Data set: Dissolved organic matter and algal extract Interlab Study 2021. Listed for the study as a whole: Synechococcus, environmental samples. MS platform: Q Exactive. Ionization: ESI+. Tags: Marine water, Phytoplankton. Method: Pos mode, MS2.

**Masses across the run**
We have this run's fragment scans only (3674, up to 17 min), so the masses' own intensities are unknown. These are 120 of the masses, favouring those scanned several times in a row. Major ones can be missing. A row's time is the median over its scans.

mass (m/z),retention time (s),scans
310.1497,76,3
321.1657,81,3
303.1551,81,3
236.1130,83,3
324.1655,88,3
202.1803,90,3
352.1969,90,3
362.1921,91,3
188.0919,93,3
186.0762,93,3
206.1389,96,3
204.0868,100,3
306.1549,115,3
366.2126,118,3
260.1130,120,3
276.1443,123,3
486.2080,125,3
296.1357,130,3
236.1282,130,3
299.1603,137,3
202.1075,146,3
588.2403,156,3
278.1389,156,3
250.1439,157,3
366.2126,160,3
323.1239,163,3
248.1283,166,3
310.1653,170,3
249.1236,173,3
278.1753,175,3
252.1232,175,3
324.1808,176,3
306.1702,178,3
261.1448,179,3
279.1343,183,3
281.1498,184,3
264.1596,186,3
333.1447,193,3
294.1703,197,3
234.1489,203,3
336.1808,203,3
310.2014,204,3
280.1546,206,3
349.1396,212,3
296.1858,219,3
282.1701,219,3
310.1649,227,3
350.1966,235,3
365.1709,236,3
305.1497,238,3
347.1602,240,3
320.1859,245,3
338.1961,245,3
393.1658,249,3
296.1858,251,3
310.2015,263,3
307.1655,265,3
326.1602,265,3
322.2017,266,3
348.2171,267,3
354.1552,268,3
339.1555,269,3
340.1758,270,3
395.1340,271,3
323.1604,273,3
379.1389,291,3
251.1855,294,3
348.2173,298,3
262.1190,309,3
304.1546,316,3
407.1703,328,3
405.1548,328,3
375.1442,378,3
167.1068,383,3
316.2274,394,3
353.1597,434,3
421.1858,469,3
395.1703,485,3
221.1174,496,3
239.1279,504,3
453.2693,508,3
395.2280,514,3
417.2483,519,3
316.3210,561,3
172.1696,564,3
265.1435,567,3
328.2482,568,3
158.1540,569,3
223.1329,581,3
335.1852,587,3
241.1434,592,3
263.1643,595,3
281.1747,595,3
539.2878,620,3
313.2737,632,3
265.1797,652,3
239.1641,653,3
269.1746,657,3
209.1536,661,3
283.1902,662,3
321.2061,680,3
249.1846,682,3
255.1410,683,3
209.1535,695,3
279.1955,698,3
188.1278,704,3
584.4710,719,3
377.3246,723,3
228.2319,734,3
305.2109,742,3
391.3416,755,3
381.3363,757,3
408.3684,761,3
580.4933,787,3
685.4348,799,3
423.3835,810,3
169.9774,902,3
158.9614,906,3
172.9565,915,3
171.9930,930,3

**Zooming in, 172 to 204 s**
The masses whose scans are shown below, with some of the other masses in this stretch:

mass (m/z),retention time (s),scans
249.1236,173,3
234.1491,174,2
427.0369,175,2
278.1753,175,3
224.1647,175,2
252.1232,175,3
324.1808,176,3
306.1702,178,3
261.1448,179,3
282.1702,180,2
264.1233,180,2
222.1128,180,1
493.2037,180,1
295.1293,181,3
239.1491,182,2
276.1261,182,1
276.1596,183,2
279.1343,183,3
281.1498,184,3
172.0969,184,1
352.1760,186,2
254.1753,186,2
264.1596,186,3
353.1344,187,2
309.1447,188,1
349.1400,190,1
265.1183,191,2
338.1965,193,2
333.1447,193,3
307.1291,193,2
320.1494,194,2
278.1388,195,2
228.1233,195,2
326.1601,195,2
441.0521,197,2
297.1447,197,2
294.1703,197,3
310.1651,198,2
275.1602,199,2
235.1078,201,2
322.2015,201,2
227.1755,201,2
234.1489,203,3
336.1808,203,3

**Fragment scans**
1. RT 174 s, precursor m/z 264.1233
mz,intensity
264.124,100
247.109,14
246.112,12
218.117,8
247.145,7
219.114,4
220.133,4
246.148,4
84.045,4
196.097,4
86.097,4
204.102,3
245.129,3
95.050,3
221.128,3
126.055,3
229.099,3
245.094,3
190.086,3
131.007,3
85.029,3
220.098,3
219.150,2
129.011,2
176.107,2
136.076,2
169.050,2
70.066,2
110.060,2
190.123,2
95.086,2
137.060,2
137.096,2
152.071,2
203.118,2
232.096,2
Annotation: Tentative composition C14H18NO4+.

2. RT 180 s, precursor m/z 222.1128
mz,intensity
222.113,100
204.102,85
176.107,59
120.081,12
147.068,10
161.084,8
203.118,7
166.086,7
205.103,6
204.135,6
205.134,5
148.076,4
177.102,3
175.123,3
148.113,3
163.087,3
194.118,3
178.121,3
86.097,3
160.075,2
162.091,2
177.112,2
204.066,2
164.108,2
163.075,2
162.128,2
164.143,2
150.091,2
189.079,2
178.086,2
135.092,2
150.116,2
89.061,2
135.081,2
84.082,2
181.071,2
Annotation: Ion formula C12H16NO3+; adduct and structure open. Estimated probability 1.00.
Fragment ions:
  m/z 120.081 C8H10N+
  m/z 147.068 C9H9NO+•
  m/z 148.076 C9H10NO+ (loss of C3H6O2)
  m/z 166.086 C9H12NO2+ (loss of C3H4O)
  m/z 176.107 C11H14NO+ (loss of CH2O2)
  m/z 204.102 C12H14NO2+ (loss of H2O)
  m/z 222.113 precursor

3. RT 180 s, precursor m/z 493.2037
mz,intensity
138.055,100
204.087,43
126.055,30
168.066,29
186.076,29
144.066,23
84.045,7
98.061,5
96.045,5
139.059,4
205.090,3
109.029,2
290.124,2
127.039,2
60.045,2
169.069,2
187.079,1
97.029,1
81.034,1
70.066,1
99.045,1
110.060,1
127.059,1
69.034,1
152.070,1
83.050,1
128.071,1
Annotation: Ion formula C20H33N2O12+; adduct and structure open. Estimated probability 1.00. Likely class: Organooxygen compounds.
Fragment ions:
  m/z 84.045 C4H6NO+
  m/z 96.045 C5H6NO+
  m/z 98.061 C5H8NO+
  m/z 126.055 C6H8NO2+
  m/z 138.055 C7H8NO2+
  m/z 144.066 C6H10NO3+
  m/z 168.066 C8H10NO3+
  m/z 186.076 C8H12NO4+
  m/z 204.087 C8H14NO5+

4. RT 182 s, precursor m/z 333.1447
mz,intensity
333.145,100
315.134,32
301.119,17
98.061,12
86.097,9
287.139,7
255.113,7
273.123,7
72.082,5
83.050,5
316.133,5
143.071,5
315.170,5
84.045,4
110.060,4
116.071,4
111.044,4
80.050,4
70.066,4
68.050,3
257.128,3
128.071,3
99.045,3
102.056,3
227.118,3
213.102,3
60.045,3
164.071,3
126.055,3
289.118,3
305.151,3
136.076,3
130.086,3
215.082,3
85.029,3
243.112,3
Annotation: Ion formula C17H21N2O5+; adduct and structure open. Estimated probability 0.99.
Fragment ions:
  m/z 60.045 C2H6NO+
  m/z 68.050 C4H6N+
  m/z 70.066 C4H8N+
  m/z 72.082 C4H10N+
  m/z 80.050 C5H6N+
  m/z 83.050 C5H7O+
  m/z 84.045 C4H6NO+
  m/z 85.029 C4H5O2+
  m/z 86.097 C5H12N+
  m/z 98.061 C5H8NO+
  m/z 99.045 C5H7O2+
  m/z 102.056 C4H8NO2+
  m/z 110.060 C6H8NO+
  m/z 111.044 C6H7O2+
  m/z 116.071 C5H10NO2+
  m/z 126.055 C6H8NO2+
  m/z 128.071 C6H10NO2+
  m/z 130.086 C6H12NO2+
  m/z 136.076 C8H10NO+
  m/z 143.071 C7H11O3+
  m/z 164.071 C9H10NO2+
  m/z 213.102 C13H13N2O+
  m/z 215.082 C12H11N2O2+
  m/z 227.118 C14H15N2O+
  m/z 255.113 C15H15N2O2+ (loss of C2H6O3)
  m/z 273.123 C15H17N2O3+ (loss of C2H4O2)
  m/z 287.139 C16H19N2O3+ (loss of CH2O2)
  m/z 289.118 C15H17N2O4+ (loss of C2H4O)
  m/z 301.119 C16H17N2O4+ (loss of CH4O)
  m/z 305.151 C16H21N2O4+ (loss of CO)
  m/z 315.134 C17H19N2O4+ (loss of H2O)
  m/z 333.145 precursor

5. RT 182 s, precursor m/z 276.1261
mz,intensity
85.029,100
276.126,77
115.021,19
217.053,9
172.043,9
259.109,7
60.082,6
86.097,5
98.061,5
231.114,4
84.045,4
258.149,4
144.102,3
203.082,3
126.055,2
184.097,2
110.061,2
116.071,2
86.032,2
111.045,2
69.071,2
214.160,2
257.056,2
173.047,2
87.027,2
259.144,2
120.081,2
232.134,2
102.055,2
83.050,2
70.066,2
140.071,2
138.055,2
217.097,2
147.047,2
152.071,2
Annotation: Ion formula C12H22NO4S+; adduct and structure open. Estimated probability 0.91.
Fragment ions:
  m/z 60.082 C3H10N+
  m/z 84.045 C4H6NO+
  m/z 85.029 C4H5O2+
  m/z 86.097 C5H12N+
  m/z 98.061 C5H8NO+
  m/z 115.021 C5H7OS+
  m/z 172.043 C7H10NO2S+
  m/z 276.126 precursor

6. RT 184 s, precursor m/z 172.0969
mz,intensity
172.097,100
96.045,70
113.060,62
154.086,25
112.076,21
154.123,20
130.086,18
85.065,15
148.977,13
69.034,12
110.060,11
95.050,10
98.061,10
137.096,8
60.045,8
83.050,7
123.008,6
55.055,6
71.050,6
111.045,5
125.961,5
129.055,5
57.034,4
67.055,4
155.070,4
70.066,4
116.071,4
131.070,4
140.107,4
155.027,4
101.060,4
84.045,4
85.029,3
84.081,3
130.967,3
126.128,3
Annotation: Ion formula C8H14NO3+; adduct and structure open. Estimated probability 0.99.
Fragment ions:
  m/z 55.055 C4H7+
  m/z 57.034 C3H5O+
  m/z 60.045 C2H6NO+
  m/z 67.055 C5H7+
  m/z 69.034 C4H5O+
  m/z 70.066 C4H8N+
  m/z 71.050 C4H7O+
  m/z 83.050 C5H7O+ (loss of C3H7NO2)
  m/z 84.045 C4H6NO+ (loss of C4H8O2)
  m/z 84.081 C5H10N+ (loss of C3H4O3)
  m/z 85.029 C4H5O2+ (loss of C4H9NO)
  m/z 85.065 C5H9O+ (loss of C3H5NO2)
  m/z 95.050 C6H7O+ (loss of C2H7NO2)
  m/z 96.045 C5H6NO+ (loss of C3H8O2)
  m/z 98.061 C5H8NO+ (loss of C3H6O2)
  m/z 101.060 C5H9O2+ (loss of C3H5NO)
  m/z 110.060 C6H8NO+ (loss of C2H6O2)
  m/z 111.045 C6H7O2+ (loss of C2H7NO)
  m/z 112.076 C6H10NO+ (loss of C2H4O2)
  m/z 113.060 C6H9O2+ (loss of C2H5NO)
  m/z 116.071 C5H10NO2+ (loss of C3H4O)
  m/z 129.055 C6H9O3+ (loss of C2H5N)
  m/z 130.086 C6H12NO2+ (loss of C2H2O)
  m/z 131.070 C6H11O3+ (loss of C2H3N)
  m/z 154.086 C8H12NO2+ (loss of H2O)
  m/z 155.070 C8H11O3+ (loss of NH3)
  m/z 172.097 precursor

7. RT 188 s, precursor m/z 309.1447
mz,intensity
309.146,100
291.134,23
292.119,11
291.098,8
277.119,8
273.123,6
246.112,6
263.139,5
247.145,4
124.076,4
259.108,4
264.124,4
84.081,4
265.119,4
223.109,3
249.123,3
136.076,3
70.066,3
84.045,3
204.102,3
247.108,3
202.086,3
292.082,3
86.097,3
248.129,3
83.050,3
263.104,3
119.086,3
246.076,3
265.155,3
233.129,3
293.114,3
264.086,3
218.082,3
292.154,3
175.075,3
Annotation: Ion formula C15H21N2O5+; adduct and structure open. Estimated probability 0.99.
Fragment ions:
  m/z 70.066 C4H8N+
  m/z 83.050 C5H7O+
  m/z 84.045 C4H6NO+
  m/z 84.081 C5H10N+
  m/z 86.097 C5H12N+
  m/z 119.086 C9H11+
  m/z 124.076 C7H10NO+
  m/z 136.076 C8H10NO+
  m/z 175.075 C11H11O2+
  m/z 204.102 C12H14NO2+
  m/z 218.082 C12H12NO3+ (loss of C3H9NO2)
  m/z 223.109 C11H15N2O3+ (loss of C4H6O2)
  m/z 233.129 C13H17N2O2+ (loss of C2H4O3)
  m/z 246.076 C13H12NO4+
  m/z 247.108 C13H15N2O3+ (loss of C2H6O2)
  m/z 247.145 C14H19N2O2+ (loss of CH2O3)
  m/z 248.129 C14H18NO3+ (loss of CH3NO2)
  m/z 249.123 C13H17N2O3+ (loss of C2H4O2)
  m/z 259.108 C14H15N2O3+
  m/z 263.104 C13H15N2O4+ (loss of C2H6O)
  m/z 263.139 C14H19N2O3+ (loss of CH2O2)
  m/z 264.124 C14H18NO4+ (loss of CH3NO)
  m/z 265.119 C13H17N2O4+ (loss of C2H4O)
  m/z 265.155 C14H21N2O3+ (loss of CO2)
  m/z 277.119 C14H17N2O4+ (loss of CH4O)
  m/z 291.134 C15H19N2O4+ (loss of H2O)
  m/z 292.119 C15H18NO5+ (loss of NH3)
  m/z 293.114 C14H17N2O5+ (loss of CH4)
  m/z 309.146 precursor

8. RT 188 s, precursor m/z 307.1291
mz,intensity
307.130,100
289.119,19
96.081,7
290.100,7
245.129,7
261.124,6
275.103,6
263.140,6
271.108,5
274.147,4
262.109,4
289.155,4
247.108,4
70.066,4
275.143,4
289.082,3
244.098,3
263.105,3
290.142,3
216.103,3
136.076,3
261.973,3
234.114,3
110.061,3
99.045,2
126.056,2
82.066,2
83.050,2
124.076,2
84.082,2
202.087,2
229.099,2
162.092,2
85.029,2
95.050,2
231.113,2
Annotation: Ion formula C15H19N2O5+; adduct and structure open. Estimated probability 0.97.
Fragment ions:
  m/z 70.066 C4H8N+
  m/z 82.066 C5H8N+
  m/z 83.050 C5H7O+
  m/z 84.082 C5H10N+
  m/z 85.029 C4H5O2+
  m/z 95.050 C6H7O+
  m/z 96.081 C6H10N+
  m/z 99.045 C5H7O2+
  m/z 110.061 C6H8NO+
  m/z 124.076 C7H10NO+
  m/z 126.056 C6H8NO2+
  m/z 136.076 C8H10NO+
  m/z 162.092 C10H12NO+
  m/z 202.087 C12H12NO2+
  m/z 216.103 C13H14NO2+ (loss of C2H5NO3)
  m/z 229.099 C13H13N2O2+ (loss of C2H6O3)
  m/z 231.113 C13H15N2O2+ (loss of C2H4O3)
  m/z 234.114 C13H16NO3+ (loss of C2H3NO2)
  m/z 244.098 C14H14NO3+ (loss of CH5NO2)
  m/z 245.129 C14H17N2O2+ (loss of CH2O3)
  m/z 247.108 C13H15N2O3+ (loss of C2H4O2)
  m/z 261.124 C14H17N2O3+ (loss of CH2O2)
  m/z 263.140 C14H19N2O3+ (loss of CO2)
  m/z 271.108 C15H15N2O3+ (loss of 2 H2O)
  m/z 275.103 C14H15N2O4+ (loss of CH4O)
  m/z 289.119 C15H17N2O4+ (loss of H2O)
  m/z 307.130 precursor

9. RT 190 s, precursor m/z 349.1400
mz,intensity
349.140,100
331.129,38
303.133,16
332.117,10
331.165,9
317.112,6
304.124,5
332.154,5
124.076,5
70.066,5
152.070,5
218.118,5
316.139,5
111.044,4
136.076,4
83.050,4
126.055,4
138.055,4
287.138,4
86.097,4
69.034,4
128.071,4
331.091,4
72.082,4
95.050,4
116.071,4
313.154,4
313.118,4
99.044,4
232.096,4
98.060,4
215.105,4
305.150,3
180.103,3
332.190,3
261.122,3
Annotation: Ion formula C17H21N2O6+; adduct and structure open. Estimated probability 0.96.
Fragment ions:
  m/z 69.034 C4H5O+
  m/z 70.066 C4H8N+
  m/z 72.082 C4H10N+
  m/z 83.050 C5H7O+
  m/z 86.097 C5H12N+
  m/z 95.050 C6H7O+
  m/z 98.060 C5H8NO+
  m/z 99.044 C5H7O2+
  m/z 111.044 C6H7O2+
  m/z 116.071 C5H10NO2+
  m/z 124.076 C7H10NO+
  m/z 126.055 C6H8NO2+
  m/z 128.071 C6H10NO2+
  m/z 136.076 C8H10NO+
  m/z 138.055 C7H8NO2+
  m/z 152.070 C8H10NO2+
  m/z 180.103 C10H14NO2+
  m/z 218.118 C13H16NO2+
  m/z 305.150 C16H21N2O4+ (loss of CO2)
  m/z 331.129 C17H19N2O5+ (loss of H2O)
  m/z 349.140 precursor

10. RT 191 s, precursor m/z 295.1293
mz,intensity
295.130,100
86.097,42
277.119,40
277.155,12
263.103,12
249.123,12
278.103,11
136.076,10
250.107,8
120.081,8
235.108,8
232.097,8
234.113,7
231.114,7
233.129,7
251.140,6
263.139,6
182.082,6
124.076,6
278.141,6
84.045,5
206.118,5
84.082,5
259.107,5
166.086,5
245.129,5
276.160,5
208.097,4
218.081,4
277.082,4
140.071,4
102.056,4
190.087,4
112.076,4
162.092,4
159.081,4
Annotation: C14H19N2O5+; most likely C14H18N2O5 as [M+H]+. No structure assigned. Estimated probability 0.77.
Fragment ions:
  m/z 84.045 C4H6NO+
  m/z 84.082 C5H10N+
  m/z 86.097 C5H12N+
  m/z 102.056 C4H8NO2+
  m/z 112.076 C6H10NO+
  m/z 120.081 C8H10N+
  m/z 124.076 C7H10NO+
  m/z 136.076 C8H10NO+
  m/z 140.071 C7H10NO2+
  m/z 159.081 C11H11O+
  m/z 162.092 C10H12NO+
  m/z 166.086 C9H12NO2+
  m/z 182.082 C9H12NO3+
  m/z 190.087 C11H12NO2+
  m/z 206.118 C12H16NO2+ (loss of C2H3NO3)
  m/z 208.097 C11H14NO3+ (loss of C3H5NO2)
  m/z 218.081 C12H12NO3+ (loss of C2H7NO2)
  m/z 231.114 C13H15N2O2+ (loss of CH2O2 + H2O)
  m/z 232.097 C13H14NO3+ (loss of CH5NO2)
  m/z 233.129 C13H17N2O2+ (loss of CH2O3)
  m/z 234.113 C13H16NO3+ (loss of CH3NO2)
  m/z 235.108 C12H15N2O3+ (loss of C2H4O2)
  m/z 249.123 C13H17N2O3+ (loss of CH2O2)
  m/z 251.140 C13H19N2O3+ (loss of CO2)
  m/z 263.103 C13H15N2O4+ (loss of CH4O)
  m/z 277.119 C14H17N2O4+ (loss of H2O)
  m/z 278.103 C14H16NO5+ (loss of NH3)
  m/z 295.130 precursor

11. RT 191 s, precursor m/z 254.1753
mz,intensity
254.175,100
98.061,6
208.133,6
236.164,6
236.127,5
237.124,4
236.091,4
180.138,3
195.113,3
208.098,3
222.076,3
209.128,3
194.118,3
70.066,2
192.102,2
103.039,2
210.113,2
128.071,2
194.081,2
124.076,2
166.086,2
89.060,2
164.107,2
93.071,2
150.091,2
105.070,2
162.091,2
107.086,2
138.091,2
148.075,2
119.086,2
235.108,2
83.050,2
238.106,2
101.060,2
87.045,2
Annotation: Ion formula C14H24NO3+; adduct and structure open. Estimated probability 0.93.
Fragment ions:
  m/z 70.066 C4H8N+
  m/z 83.050 C5H7O+
  m/z 87.045 C4H7O2+
  m/z 93.071 C7H9+
  m/z 98.061 C5H8NO+
  m/z 101.060 C5H9O2+
  m/z 103.039 C4H7O3+
  m/z 105.070 C8H9+
  m/z 107.086 C8H11+
  m/z 119.086 C9H11+
  m/z 124.076 C7H10NO+
  m/z 128.071 C6H10NO2+
  m/z 138.091 C8H12NO+
  m/z 150.091 C9H12NO+
  m/z 164.107 C10H14NO+ (loss of C4H10O2)
  m/z 180.138 C11H18NO+ (loss of C3H6O2)
  m/z 192.102 C11H14NO2+
  m/z 194.118 C11H16NO2+ (loss of C3H8O)
  m/z 208.133 C12H18NO2+ (loss of C2H6O)
  m/z 210.113 C11H16NO3+ (loss of C3H8)
  m/z 254.175 precursor

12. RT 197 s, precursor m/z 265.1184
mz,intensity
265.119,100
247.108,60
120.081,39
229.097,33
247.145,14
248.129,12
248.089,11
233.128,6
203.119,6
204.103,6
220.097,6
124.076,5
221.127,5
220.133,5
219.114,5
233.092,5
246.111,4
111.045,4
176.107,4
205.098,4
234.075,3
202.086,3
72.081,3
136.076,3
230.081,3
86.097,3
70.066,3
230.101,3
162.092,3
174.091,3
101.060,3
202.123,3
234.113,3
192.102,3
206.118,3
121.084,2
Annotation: Ion formula C13H17N2O4+; adduct and structure open. Estimated probability 1.00.
Fragment ions:
  m/z 70.066 C4H8N+
  m/z 72.081 C4H10N+
  m/z 86.097 C5H12N+
  m/z 101.060 C5H9O2+
  m/z 111.045 C6H7O2+
  m/z 120.081 C8H10N+
  m/z 124.076 C7H10NO+
  m/z 136.076 C8H10NO+
  m/z 162.092 C10H12NO+
  m/z 174.091 C11H12NO+ (loss of C2H5NO3)
  m/z 176.107 C11H14NO+ (loss of C2H3NO3)
  m/z 192.102 C11H14NO2+ (loss of C2H3NO2)
  m/z 202.086 C12H12NO2+ (loss of CH5NO2)
  m/z 203.119 C12H15N2O+ (loss of CH2O3)
  m/z 204.103 C12H14NO2+ (loss of CH3NO2)
  m/z 205.098 C11H13N2O2+ (loss of C2H4O2)
  m/z 206.118 C12H16NO2+ (loss of CHNO2)
  m/z 219.114 C12H15N2O2+ (loss of CH2O2)
  m/z 220.097 C12H14NO3+ (loss of CH3NO)
  m/z 229.097 C13H13N2O2+ (loss of 2 H2O)
  m/z 230.081 C13H12NO3+ (loss of H2O + NH3)
  m/z 233.092 C12H13N2O3+ (loss of CH4O)
  m/z 247.108 C13H15N2O3+ (loss of H2O)
  m/z 265.119 precursor

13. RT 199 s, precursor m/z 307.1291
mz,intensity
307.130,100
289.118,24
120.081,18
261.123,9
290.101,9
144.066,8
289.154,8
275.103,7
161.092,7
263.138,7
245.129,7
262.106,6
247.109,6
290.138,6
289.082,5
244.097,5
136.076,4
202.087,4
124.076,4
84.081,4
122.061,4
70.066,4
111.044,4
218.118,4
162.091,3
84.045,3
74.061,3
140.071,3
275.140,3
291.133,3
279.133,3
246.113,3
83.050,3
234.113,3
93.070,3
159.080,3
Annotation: Ion formula C15H19N2O5+; adduct and structure open. Estimated probability 0.97.
Fragment ions:
  m/z 70.066 C4H8N+
  m/z 74.061 C3H8NO+
  m/z 83.050 C5H7O+
  m/z 84.045 C4H6NO+
  m/z 84.081 C5H10N+
  m/z 93.070 C7H9+
  m/z 111.044 C6H7O2+
  m/z 120.081 C8H10N+
  m/z 122.061 C7H8NO+
  m/z 124.076 C7H10NO+
  m/z 136.076 C8H10NO+
  m/z 140.071 C7H10NO2+
  m/z 144.066 C6H10NO3+
  m/z 159.080 C11H11O+
  m/z 161.092 C6H13N2O3+
  m/z 162.091 C10H12NO+
  m/z 202.087 C12H12NO2+
  m/z 218.118 C13H16NO2+ (loss of C2H3NO3)
  m/z 234.113 C13H16NO3+ (loss of C2H3NO2)
  m/z 244.097 C14H14NO3+ (loss of CH5NO2)
  m/z 245.129 C14H17N2O2+ (loss of CH2O3)
  m/z 246.113 C14H16NO3+ (loss of CH3NO2)
  m/z 247.109 C13H15N2O3+ (loss of C2H4O2)
  m/z 275.103 C14H15N2O4+ (loss of CH4O)
  m/z 289.118 C15H17N2O4+ (loss of H2O)
  m/z 307.130 precursor

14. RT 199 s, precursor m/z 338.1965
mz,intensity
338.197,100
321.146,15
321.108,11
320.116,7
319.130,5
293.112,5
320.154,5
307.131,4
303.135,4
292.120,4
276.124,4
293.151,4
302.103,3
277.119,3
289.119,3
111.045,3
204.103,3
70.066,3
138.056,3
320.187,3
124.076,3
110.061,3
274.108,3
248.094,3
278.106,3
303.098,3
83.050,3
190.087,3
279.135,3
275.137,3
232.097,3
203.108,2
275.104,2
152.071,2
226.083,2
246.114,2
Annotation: Tentative composition C18H28NO5+. Another ion of the same compound would help confirm this.

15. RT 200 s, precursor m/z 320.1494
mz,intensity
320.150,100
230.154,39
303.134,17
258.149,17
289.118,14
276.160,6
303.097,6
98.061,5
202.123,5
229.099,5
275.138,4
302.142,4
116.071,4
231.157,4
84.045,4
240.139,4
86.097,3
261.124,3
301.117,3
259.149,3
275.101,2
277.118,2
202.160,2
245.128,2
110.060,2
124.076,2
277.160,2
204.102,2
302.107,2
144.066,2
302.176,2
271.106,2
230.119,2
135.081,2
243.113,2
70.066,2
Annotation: Tentative composition C17H22NO5+. A better scan would help confirm this. Estimated probability 0.69.
Fragment ions:
  m/z 70.066 C4H8N+
  m/z 84.045 C4H6NO+
  m/z 86.097 C5H12N+
  m/z 98.061 C5H8NO+
  m/z 110.060 C6H8NO+
  m/z 116.071 C5H10NO2+
  m/z 124.076 C7H10NO+
  m/z 135.081 C9H11O+
  m/z 144.066 C6H10NO3+
  m/z 202.123 C13H16NO+
  m/z 202.160 C14H20N+
  m/z 204.102 C12H14NO2+
  m/z 230.119 C14H16NO2+ (loss of C3H6O3)
  m/z 230.154 C15H20NO+ (loss of C2H2O4)
  m/z 240.139 C16H18NO+ (loss of CH4O4)
  m/z 258.149 C16H20NO2+ (loss of CH2O3)
  m/z 276.160 C16H22NO3+ (loss of CO2)
  m/z 320.150 precursor

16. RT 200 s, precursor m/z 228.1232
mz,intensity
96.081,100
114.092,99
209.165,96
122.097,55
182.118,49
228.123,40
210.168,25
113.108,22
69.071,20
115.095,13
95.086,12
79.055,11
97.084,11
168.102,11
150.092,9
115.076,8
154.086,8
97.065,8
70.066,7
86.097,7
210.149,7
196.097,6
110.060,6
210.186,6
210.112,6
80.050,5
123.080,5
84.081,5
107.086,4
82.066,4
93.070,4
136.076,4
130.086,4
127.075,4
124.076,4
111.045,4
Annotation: Ion formula C11H18NO4+; adduct and structure open. Estimated probability 1.00.
Fragment ions:
  m/z 69.071 C5H9+
  m/z 70.066 C4H8N+
  m/z 79.055 C6H7+
  m/z 80.050 C5H6N+
  m/z 82.066 C5H8N+
  m/z 84.081 C5H10N+
  m/z 86.097 C5H12N+
  m/z 93.070 C7H9+
  m/z 95.086 C7H11+
  m/z 96.081 C6H10N+
  m/z 97.065 C6H9O+
  m/z 107.086 C8H11+
  m/z 110.060 C6H8NO+
  m/z 114.092 C6H12NO+
  m/z 115.076 C6H11O2+
  m/z 122.097 C8H12N+
  m/z 130.086 C6H12NO2+ (loss of C5H6O2)
  m/z 136.076 C8H10NO+ (loss of C3H8O3)
  m/z 150.092 C9H12NO+ (loss of C2H6O3)
  m/z 154.086 C8H12NO2+ (loss of C3H6O2)
  m/z 168.102 C9H14NO2+ (loss of C2H4O2)
  m/z 182.118 C10H16NO2+ (loss of CH2O2)
  m/z 196.097 C10H14NO3+ (loss of CH4O)
  m/z 210.112 C11H16NO3+ (loss of H2O)
  m/z 228.123 precursor

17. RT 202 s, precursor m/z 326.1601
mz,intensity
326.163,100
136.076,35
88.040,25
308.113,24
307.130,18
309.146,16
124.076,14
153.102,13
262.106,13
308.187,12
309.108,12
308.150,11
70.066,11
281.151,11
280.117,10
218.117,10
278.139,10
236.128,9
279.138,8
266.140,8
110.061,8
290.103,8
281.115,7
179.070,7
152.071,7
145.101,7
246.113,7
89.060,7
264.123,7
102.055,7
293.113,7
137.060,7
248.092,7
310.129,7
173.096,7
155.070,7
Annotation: Tentative composition C16H24NO6+. Estimated probability 0.88.
Fragment ions:
  m/z 70.066 C4H8N+
  m/z 88.040 C3H6NO2+
  m/z 89.060 C4H9O2+
  m/z 102.055 C4H8NO2+
  m/z 110.061 C6H8NO+
  m/z 124.076 C7H10NO+
  m/z 136.076 C8H10NO+
  m/z 137.060 C8H9O2+
  m/z 145.101 C11H13+
  m/z 152.071 C8H10NO2+
  m/z 155.070 C8H11O3+
  m/z 173.096 C12H13O+
  m/z 179.070 C10H11O3+
  m/z 246.113 C14H16NO3+
  m/z 248.092 C13H14NO4+
  m/z 264.123 C14H18NO4+ (loss of C2H6O2)
  m/z 266.140 C14H20NO4+ (loss of C2H4O2)
  m/z 278.139 C15H20NO4+ (loss of CH4O2)
  m/z 308.150 C16H22NO5+ (loss of H2O)
  m/z 310.129 C15H20NO6+ (loss of CH4)
  m/z 326.163 precursor

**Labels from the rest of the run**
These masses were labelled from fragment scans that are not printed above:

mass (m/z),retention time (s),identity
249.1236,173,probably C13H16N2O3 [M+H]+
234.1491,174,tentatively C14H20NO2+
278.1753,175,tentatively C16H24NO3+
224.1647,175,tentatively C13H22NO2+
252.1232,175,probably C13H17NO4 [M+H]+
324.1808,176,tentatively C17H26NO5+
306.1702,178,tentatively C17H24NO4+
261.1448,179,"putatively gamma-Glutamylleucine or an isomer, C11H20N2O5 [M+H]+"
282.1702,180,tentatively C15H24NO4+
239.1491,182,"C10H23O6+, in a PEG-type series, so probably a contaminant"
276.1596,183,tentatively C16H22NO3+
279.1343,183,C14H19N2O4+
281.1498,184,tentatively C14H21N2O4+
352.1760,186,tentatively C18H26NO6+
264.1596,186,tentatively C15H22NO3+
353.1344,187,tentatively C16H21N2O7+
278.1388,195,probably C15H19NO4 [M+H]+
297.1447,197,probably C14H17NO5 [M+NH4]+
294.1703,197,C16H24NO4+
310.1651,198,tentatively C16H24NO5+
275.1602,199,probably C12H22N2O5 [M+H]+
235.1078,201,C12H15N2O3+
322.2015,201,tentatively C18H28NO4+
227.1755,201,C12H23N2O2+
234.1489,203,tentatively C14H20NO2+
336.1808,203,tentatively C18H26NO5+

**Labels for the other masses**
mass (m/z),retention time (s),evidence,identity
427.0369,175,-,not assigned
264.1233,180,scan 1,tentatively C14H18NO4+
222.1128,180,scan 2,C12H16NO3+
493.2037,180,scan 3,C20H33N2O12+
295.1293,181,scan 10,probably C14H18N2O5 [M+H]+
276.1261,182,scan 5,C12H22NO4S+
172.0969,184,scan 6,C8H14NO3+
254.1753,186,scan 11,C14H24NO3+
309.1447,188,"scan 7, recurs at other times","C15H21N2O5+ (perhaps background, or a peak's tail)"
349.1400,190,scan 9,C17H21N2O6+
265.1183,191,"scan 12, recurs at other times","C13H17N2O4+ (perhaps background, or a peak's tail)"
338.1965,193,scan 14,tentatively C18H28NO5+
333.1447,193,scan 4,C17H21N2O5+
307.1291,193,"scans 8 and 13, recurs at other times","C15H19N2O5+ (perhaps background, or a peak's tail)"
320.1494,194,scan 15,tentatively C17H22NO5+
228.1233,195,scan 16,C11H18NO4+
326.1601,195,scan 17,tentatively C16H24NO6+
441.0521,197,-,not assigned